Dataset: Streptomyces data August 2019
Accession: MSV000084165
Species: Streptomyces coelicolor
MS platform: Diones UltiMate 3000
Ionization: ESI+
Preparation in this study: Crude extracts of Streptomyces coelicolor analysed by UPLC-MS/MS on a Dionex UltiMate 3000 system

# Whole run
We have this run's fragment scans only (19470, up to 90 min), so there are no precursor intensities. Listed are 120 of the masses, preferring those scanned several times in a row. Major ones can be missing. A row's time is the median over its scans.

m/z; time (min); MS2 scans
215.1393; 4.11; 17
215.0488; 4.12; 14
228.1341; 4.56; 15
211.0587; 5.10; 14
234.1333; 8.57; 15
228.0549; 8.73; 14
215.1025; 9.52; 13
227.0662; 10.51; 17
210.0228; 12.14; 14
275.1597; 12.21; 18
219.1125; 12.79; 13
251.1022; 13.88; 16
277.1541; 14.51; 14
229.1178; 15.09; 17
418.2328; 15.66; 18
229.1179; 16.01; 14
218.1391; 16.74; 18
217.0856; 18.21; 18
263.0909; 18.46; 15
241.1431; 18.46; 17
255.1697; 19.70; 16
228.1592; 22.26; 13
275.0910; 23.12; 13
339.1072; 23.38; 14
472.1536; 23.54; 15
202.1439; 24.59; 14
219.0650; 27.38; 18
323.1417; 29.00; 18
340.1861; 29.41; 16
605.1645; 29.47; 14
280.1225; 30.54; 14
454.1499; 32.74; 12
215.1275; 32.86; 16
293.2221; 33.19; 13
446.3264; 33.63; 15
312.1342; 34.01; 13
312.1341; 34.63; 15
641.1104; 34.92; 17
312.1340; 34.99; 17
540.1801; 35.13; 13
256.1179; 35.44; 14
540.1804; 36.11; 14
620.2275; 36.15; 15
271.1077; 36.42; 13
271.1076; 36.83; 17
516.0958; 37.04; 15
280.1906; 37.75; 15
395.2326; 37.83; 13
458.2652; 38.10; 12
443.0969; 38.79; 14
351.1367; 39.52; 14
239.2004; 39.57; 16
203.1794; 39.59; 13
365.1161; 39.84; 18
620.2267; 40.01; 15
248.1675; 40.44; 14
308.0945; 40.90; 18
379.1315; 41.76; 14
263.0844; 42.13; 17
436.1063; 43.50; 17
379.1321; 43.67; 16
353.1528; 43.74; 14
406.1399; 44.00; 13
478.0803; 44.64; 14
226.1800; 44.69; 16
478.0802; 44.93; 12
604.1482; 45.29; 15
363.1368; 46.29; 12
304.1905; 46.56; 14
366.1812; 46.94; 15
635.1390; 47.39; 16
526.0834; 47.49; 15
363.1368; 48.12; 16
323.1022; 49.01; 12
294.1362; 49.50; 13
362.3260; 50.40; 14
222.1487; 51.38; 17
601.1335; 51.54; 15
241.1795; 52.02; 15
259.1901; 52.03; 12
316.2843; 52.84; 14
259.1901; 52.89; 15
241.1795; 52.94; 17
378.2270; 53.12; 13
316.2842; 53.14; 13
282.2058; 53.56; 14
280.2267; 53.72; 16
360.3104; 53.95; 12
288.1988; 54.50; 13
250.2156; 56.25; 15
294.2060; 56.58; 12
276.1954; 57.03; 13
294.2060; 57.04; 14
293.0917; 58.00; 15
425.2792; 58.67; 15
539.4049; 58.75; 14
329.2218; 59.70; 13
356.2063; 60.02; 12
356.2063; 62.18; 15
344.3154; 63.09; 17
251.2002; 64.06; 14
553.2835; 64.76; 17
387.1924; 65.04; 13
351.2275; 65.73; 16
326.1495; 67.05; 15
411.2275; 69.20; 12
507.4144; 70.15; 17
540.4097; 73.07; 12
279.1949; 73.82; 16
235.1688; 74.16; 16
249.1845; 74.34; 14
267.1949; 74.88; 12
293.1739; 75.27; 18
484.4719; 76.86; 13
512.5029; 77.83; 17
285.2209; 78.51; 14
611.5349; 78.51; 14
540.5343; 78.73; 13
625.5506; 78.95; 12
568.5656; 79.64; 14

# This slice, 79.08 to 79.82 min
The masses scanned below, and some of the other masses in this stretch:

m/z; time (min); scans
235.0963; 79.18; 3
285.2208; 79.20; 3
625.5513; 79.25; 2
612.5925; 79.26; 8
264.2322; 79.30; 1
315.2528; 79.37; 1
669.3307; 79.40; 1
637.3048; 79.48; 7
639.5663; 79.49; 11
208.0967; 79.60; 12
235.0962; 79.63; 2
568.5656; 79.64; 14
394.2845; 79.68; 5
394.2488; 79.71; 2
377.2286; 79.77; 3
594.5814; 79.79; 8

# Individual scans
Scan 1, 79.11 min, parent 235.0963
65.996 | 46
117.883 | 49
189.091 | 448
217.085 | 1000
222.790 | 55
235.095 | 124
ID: Ion C13H15O4+, likely [M+H]+ of C13H14O4; structure open. Confidence 0.84.
Ranked candidates for C13H14O4 [M+H]+:
  Clearanol C, C=C1OC(=O)c2c(O)cc(OC)c(C)c2C1C: 15%
  something else: 85%
Fragment ions:
  189.091 C12H13O2+
  217.085 C13H13O3+
  235.095 C13H15O4+ (precursor)

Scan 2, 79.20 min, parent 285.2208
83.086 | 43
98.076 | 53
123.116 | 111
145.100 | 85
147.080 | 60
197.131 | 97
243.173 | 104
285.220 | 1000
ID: The ion is C20H29O+. Confidence 1.00.
Fragment ions:
  83.086 C6H11+
  123.116 C9H15+
  145.100 C11H13+
  147.080 C10H11O+
  197.131 C15H17+
  243.173 C17H23O+
  285.220 C20H29O+ (precursor)

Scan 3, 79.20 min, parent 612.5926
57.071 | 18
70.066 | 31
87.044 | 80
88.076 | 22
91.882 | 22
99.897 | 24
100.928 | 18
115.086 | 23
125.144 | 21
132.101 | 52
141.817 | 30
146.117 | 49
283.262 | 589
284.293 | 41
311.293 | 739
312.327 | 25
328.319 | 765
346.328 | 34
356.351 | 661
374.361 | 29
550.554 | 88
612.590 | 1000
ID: Candidate ion formulas, none certain: C38H78NO4+, score 0.83. Assuming C38H78NO4+: assigned ions: 550.554 C36H72NO2+, 356.351 C22H46NO2+, 328.319 C20H42NO2+, 311.293 C20H39O2+, 284.293 C18H38NO+, 283.262 C18H35O2+, 87.044 C4H7O2+.

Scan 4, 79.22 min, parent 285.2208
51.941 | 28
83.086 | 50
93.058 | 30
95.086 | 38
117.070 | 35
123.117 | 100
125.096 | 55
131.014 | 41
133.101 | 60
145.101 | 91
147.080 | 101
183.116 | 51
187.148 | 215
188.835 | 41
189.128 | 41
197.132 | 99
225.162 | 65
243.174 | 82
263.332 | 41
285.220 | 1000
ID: The ion is C20H29O+. Confidence 1.00. Class: Prenol lipids.
Fragment ions:
  83.086 C6H11+
  95.086 C7H11+
  117.070 C9H9+
  123.117 C9H15+
  125.096 C8H13O+
  133.101 C10H13+
  145.101 C11H13+
  147.080 C10H11O+
  183.116 C14H15+
  187.148 C14H19+
  189.128 C13H17O+
  197.132 C15H17+
  225.162 C17H21+
  243.174 C17H23O+
  285.220 C20H29O+ (precursor)

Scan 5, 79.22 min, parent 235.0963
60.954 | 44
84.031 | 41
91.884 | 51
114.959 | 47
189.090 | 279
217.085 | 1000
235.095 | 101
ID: Ion C13H15O4+, likely [M+H]+ of C13H14O4; structure open. Confidence 0.76.
Fragment ions:
  189.090 C12H13O2+
  217.085 C13H13O3+
  235.095 C13H15O4+ (precursor)

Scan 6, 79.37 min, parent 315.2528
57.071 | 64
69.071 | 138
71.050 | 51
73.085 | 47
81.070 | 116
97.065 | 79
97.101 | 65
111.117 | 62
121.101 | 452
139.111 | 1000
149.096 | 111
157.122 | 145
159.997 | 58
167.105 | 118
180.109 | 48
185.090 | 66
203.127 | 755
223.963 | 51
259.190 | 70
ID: Level 2: Dibutyl sebacate | C18H34O4 | [M+H]+ | CCCCOC(=O)CCCCCCCCC(=O)OCCCC. Class: Fatty Acyls.
Fragment ions:
  57.071 C4H9+ from *CCCC
  69.071 C5H9+
  81.070 C6H9+
  97.065 C6H9O+
  97.101 C7H13+
  111.117 C8H15+
  121.101 C9H13+
  139.111 C9H15O+
  149.096 C10H13O+
  157.122 C9H17O2+ from *CCCCC(=O)OCCCC
  167.105 C10H15O2+
  203.127 C10H19O4+
  259.190 C14H27O4+ from *OC(=O)CCCCCCCCC(=O)OCCCC

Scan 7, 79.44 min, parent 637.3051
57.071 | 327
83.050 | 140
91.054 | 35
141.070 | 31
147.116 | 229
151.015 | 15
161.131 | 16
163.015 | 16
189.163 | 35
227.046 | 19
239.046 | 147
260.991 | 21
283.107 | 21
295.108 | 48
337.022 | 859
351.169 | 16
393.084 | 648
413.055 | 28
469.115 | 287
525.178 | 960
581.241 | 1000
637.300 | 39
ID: [M+H]+ of C33H50O8P2; best candidate, uncertain: CC(C)(C)c1ccc(OP2(=O)OCC3(CO2)COP(=O)(Oc2ccc(C(C)(C)C)cc2C(C)(C)C)OC3)c(C(C)(C)C)c1. Confidence 0.65. Class: Organic phosphoric acids and derivatives.
Ranked candidates for C33H50O8P2 [M+H]+:
  CC(C)(C)c1ccc(OP2(=O)OCC3(CO2)COP(=O)(Oc2ccc(C(C)(C)C)cc2C(C)(C)C)OC3)c(C(C)(C)C)c1: 65%
  something else: 35%
Fragment ions:
  57.071 C4H9+
  83.050 C5H7O+
  147.116 C11H15+
  239.046 C11H12O4P+
  337.022 C11H15O8P2+
  393.084 C15H23O8P2+
  469.115 C21H27O8P2+
  525.178 C25H35O8P2+
  581.241 C29H43O8P2+
  637.300 C33H51O8P2+ (precursor)

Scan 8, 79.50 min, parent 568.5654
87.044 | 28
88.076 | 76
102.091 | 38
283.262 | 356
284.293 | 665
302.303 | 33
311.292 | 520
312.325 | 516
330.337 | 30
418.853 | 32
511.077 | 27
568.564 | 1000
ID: The ion is C36H74NO3+. Confidence 0.99. Class: Fatty Acyls.
Fragment ions:
  87.044 C4H7O2+
  283.262 C18H35O2+
  284.293 C18H38NO+
  302.303 C18H40NO2+
  311.292 C20H39O2+
  312.325 C20H42NO+
  330.337 C20H44NO2+
  568.564 C36H74NO3+ (precursor)

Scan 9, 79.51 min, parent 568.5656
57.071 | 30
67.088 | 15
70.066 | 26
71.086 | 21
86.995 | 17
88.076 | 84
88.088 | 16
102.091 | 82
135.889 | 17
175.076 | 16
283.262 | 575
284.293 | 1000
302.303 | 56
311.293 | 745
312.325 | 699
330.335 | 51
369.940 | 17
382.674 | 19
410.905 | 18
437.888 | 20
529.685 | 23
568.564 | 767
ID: The ion is C36H74NO3+. Confidence 0.99. Class: Fatty Acyls.
Fragment ions:
  283.262 C18H35O2+
  284.293 C18H38NO+
  302.303 C18H40NO2+
  311.293 C20H39O2+
  312.325 C20H42NO+
  330.335 C20H44NO2+
  568.564 C36H74NO3+ (precursor)

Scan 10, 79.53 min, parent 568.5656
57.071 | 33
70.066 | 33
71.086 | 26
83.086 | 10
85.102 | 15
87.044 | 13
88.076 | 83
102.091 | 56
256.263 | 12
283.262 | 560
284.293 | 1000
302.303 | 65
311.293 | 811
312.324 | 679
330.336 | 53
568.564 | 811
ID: The ion is C36H74NO3+. Confidence 0.99. Class: Fatty Acyls.
Fragment ions:
  283.262 C18H35O2+
  284.293 C18H38NO+
  302.303 C18H40NO2+
  311.293 C20H39O2+
  312.324 C20H42NO+
  330.336 C20H44NO2+
  568.564 C36H74NO3+ (precursor)

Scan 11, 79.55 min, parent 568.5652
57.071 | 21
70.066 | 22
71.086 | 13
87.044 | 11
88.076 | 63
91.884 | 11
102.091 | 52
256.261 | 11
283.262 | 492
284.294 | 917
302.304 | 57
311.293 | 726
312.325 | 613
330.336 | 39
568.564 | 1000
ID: The ion is C36H74NO3+. Confidence 0.99. Class: Fatty Acyls.
Fragment ions:
  283.262 C18H35O2+
  284.294 C18H38NO+
  302.304 C18H40NO2+
  311.293 C20H39O2+
  312.325 C20H42NO+
  330.336 C20H44NO2+
  568.564 C36H74NO3+ (precursor)

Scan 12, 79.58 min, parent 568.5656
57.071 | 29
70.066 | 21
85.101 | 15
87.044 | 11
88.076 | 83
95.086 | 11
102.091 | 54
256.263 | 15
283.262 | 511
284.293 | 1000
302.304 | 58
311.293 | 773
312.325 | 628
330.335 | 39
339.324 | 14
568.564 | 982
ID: The ion is C36H74NO3+. Confidence 0.99. Class: Fatty Acyls.
Fragment ions:
  283.262 C18H35O2+
  284.293 C18H38NO+
  302.304 C18H40NO2+
  311.293 C20H39O2+
  312.325 C20H42NO+
  568.564 C36H74NO3+ (precursor)

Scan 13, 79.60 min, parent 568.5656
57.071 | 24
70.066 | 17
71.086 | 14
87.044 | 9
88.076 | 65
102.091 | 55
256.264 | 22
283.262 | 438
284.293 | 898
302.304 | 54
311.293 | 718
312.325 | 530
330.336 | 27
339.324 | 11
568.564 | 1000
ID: The ion is C36H74NO3+. Confidence 0.99. Class: Fatty Acyls.
Fragment ions:
  283.262 C18H35O2+
  284.293 C18H38NO+
  302.304 C18H40NO2+
  311.293 C20H39O2+
  312.325 C20H42NO+
  568.564 C36H74NO3+ (precursor)

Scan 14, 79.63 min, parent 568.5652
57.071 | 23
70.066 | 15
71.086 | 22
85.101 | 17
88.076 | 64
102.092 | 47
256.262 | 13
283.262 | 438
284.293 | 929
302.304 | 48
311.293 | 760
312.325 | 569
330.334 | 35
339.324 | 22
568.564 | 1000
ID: The ion is C36H74NO3+. Confidence 0.99. Class: Fatty Acyls.
Fragment ions:
  283.262 C18H35O2+
  284.293 C18H38NO+
  302.304 C18H40NO2+
  311.293 C20H39O2+
  312.325 C20H42NO+
  568.564 C36H74NO3+ (precursor)

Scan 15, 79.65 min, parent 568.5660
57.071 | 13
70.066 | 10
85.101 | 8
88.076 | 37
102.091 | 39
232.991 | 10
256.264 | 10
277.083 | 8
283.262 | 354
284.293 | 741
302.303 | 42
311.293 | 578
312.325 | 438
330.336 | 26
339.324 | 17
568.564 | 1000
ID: The ion is C36H74NO3+. Confidence 0.99. Class: Fatty Acyls.
Fragment ions:
  283.262 C18H35O2+
  284.293 C18H38NO+
  302.303 C18H40NO2+
  311.293 C20H39O2+
  312.325 C20H42NO+
  568.564 C36H74NO3+ (precursor)

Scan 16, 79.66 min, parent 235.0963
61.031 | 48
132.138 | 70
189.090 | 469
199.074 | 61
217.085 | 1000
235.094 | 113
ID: Ion C13H15O4+, likely [M+H]+ of C13H14O4; structure open. Confidence 0.95.
Fragment ions:
  189.090 C12H13O2+
  199.074 C13H11O2+
  217.085 C13H13O3+
  235.094 C13H15O4+ (precursor)

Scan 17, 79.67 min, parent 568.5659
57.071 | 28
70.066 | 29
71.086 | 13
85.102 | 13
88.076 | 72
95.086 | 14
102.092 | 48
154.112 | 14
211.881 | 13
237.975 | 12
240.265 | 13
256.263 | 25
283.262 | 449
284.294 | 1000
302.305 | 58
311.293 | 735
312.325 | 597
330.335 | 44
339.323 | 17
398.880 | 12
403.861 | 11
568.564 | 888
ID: The ion is C36H74NO3+. Confidence 0.99. Class: Fatty Acyls.
Fragment ions:
  283.262 C18H35O2+
  284.294 C18H38NO+
  302.305 C18H40NO2+
  311.293 C20H39O2+
  312.325 C20H42NO+
  330.335 C20H44NO2+
  568.564 C36H74NO3+ (precursor)

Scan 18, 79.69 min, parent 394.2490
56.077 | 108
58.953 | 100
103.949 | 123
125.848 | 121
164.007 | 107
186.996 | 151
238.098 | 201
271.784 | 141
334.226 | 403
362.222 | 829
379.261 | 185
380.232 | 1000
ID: Losses from the precursor: CH4O to 362.222, C2H4O2 to 334.226. Candidate ion formulas, none certain: C24H32N3O2+, score 0.36.

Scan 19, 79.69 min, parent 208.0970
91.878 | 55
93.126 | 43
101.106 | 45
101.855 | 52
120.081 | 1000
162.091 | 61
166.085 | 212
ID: Likely N-acetylphenylalanine, CC(=O)NC(Cc1ccccc1)C(=O)O or a close isomer (C11H13NO3, [M+H]+). Confidence 0.74. Class: Carboxylic acids and derivatives.
Ranked candidates for C11H13NO3 [M+H]+:
  N-acetylphenylalanine, CC(=O)NC(Cc1ccccc1)C(=O)O: 45%
  something else: 55%
Fragment ions:
  120.081 C8H10N+
  162.091 C10H12NO+
  166.085 C9H12NO2+

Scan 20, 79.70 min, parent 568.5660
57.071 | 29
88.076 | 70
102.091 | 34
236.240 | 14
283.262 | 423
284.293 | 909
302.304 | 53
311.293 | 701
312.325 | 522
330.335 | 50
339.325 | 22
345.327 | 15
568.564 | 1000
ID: The ion is C36H74NO3+. Confidence 0.99. Class: Fatty Acyls.
Fragment ions:
  283.262 C18H35O2+
  284.293 C18H38NO+
  302.304 C18H40NO2+
  311.293 C20H39O2+
  312.325 C20H42NO+
  330.335 C20H44NO2+
  568.564 C36H74NO3+ (precursor)

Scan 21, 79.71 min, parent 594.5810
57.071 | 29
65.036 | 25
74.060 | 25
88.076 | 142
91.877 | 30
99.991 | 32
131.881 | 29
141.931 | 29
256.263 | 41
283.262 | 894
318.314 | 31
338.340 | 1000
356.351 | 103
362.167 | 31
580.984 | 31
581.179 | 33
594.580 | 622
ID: The ion is C38H76NO3+. Confidence 0.98.
Fragment ions:
  88.076 C4H10NO+
  256.263 C16H34NO+
  283.262 C18H35O2+
  338.340 C22H44NO+
  356.351 C22H46NO2+
  594.580 C38H76NO3+ (precursor)

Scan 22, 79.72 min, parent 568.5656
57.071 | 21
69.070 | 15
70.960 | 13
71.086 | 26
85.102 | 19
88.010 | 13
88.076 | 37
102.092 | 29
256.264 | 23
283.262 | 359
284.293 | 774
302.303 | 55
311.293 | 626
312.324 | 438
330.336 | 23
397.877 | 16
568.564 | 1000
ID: The ion is C36H74NO3+. Confidence 0.99. Class: Fatty Acyls.
Fragment ions:
  283.262 C18H35O2+
  284.293 C18H38NO+
  302.303 C18H40NO2+
  311.293 C20H39O2+
  312.324 C20H42NO+
  568.564 C36H74NO3+ (precursor)

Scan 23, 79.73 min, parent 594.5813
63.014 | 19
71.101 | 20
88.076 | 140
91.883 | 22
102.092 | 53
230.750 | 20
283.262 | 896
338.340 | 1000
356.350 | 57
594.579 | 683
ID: The ion is C38H76NO3+. Confidence 0.98.
Fragment ions:
  88.076 C4H10NO+
  102.092 C5H12NO+
  283.262 C18H35O2+
  338.340 C22H44NO+
  356.350 C22H46NO2+
  594.579 C38H76NO3+ (precursor)

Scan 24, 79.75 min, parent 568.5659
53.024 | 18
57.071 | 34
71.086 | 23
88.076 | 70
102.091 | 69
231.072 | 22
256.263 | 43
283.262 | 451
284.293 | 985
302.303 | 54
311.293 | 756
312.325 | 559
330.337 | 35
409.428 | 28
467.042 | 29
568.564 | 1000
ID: The ion is C36H74NO3+. Confidence 0.99. Class: Fatty Acyls.
Fragment ions:
  256.263 C16H34NO+
  283.262 C18H35O2+
  284.293 C18H38NO+
  302.303 C18H40NO2+
  311.293 C20H39O2+
  312.325 C20H42NO+
  568.564 C36H74NO3+ (precursor)

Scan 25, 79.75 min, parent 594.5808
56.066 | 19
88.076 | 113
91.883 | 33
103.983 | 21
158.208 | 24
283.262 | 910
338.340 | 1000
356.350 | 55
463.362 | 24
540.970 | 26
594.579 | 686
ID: The ion is C38H76NO3+. Confidence 0.98.
Fragment ions:
  88.076 C4H10NO+
  283.262 C18H35O2+
  338.340 C22H44NO+
  356.350 C22H46NO2+
  594.579 C38H76NO3+ (precursor)

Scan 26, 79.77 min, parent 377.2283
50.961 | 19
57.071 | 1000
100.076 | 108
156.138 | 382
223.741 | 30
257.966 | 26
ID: Low-mass fragments fit 100.076 C5H10NO+, 57.071 C4H9+. Candidate ion formulas, none certain: C17H33N2O7+, score 0.40.

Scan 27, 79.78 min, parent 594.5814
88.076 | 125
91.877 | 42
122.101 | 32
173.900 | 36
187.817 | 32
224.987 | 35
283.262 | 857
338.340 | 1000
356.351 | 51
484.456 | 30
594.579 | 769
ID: The ion is C38H76NO3+. Confidence 0.98.
Fragment ions:
  88.076 C4H10NO+
  283.262 C18H35O2+
  338.340 C22H44NO+
  356.351 C22H46NO2+
  594.579 C38H76NO3+ (precursor)

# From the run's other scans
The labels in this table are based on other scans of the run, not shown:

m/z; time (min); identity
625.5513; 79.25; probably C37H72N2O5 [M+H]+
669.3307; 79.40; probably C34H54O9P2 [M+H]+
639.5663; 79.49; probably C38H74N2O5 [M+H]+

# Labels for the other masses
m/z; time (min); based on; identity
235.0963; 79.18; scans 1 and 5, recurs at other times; probably C13H14O4 [M+H]+ (perhaps background, or a peak's tail)
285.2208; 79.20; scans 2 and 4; C20H29O+
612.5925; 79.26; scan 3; not assigned
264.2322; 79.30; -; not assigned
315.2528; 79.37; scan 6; putatively Dibutyl sebacate, C18H34O4 [M+H]+, usually a lab contaminant
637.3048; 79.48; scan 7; tentatively CC(C)(C)c1ccc(OP2(=O)OCC3(CO2)COP(=O)(Oc2ccc(C(C)(C)C)cc2C(C)(C)C)OC3)c(C(C)(C)C)c1, C33H50O8P2 [M+H]+, usually a lab contaminant
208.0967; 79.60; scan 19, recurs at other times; likely N-acetylphenylalanine or an isomer, C11H13NO3 [M+H]+ (perhaps background, or a peak's tail)
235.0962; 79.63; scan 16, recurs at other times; probably C13H14O4 [M+H]+ (perhaps background, or a peak's tail)
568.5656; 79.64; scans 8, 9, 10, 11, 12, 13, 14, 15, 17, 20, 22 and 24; C36H74NO3+
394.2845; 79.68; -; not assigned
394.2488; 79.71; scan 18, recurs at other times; not assigned (perhaps background, or a peak's tail)
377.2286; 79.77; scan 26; not assigned
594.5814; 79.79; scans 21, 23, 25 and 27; C38H76NO3+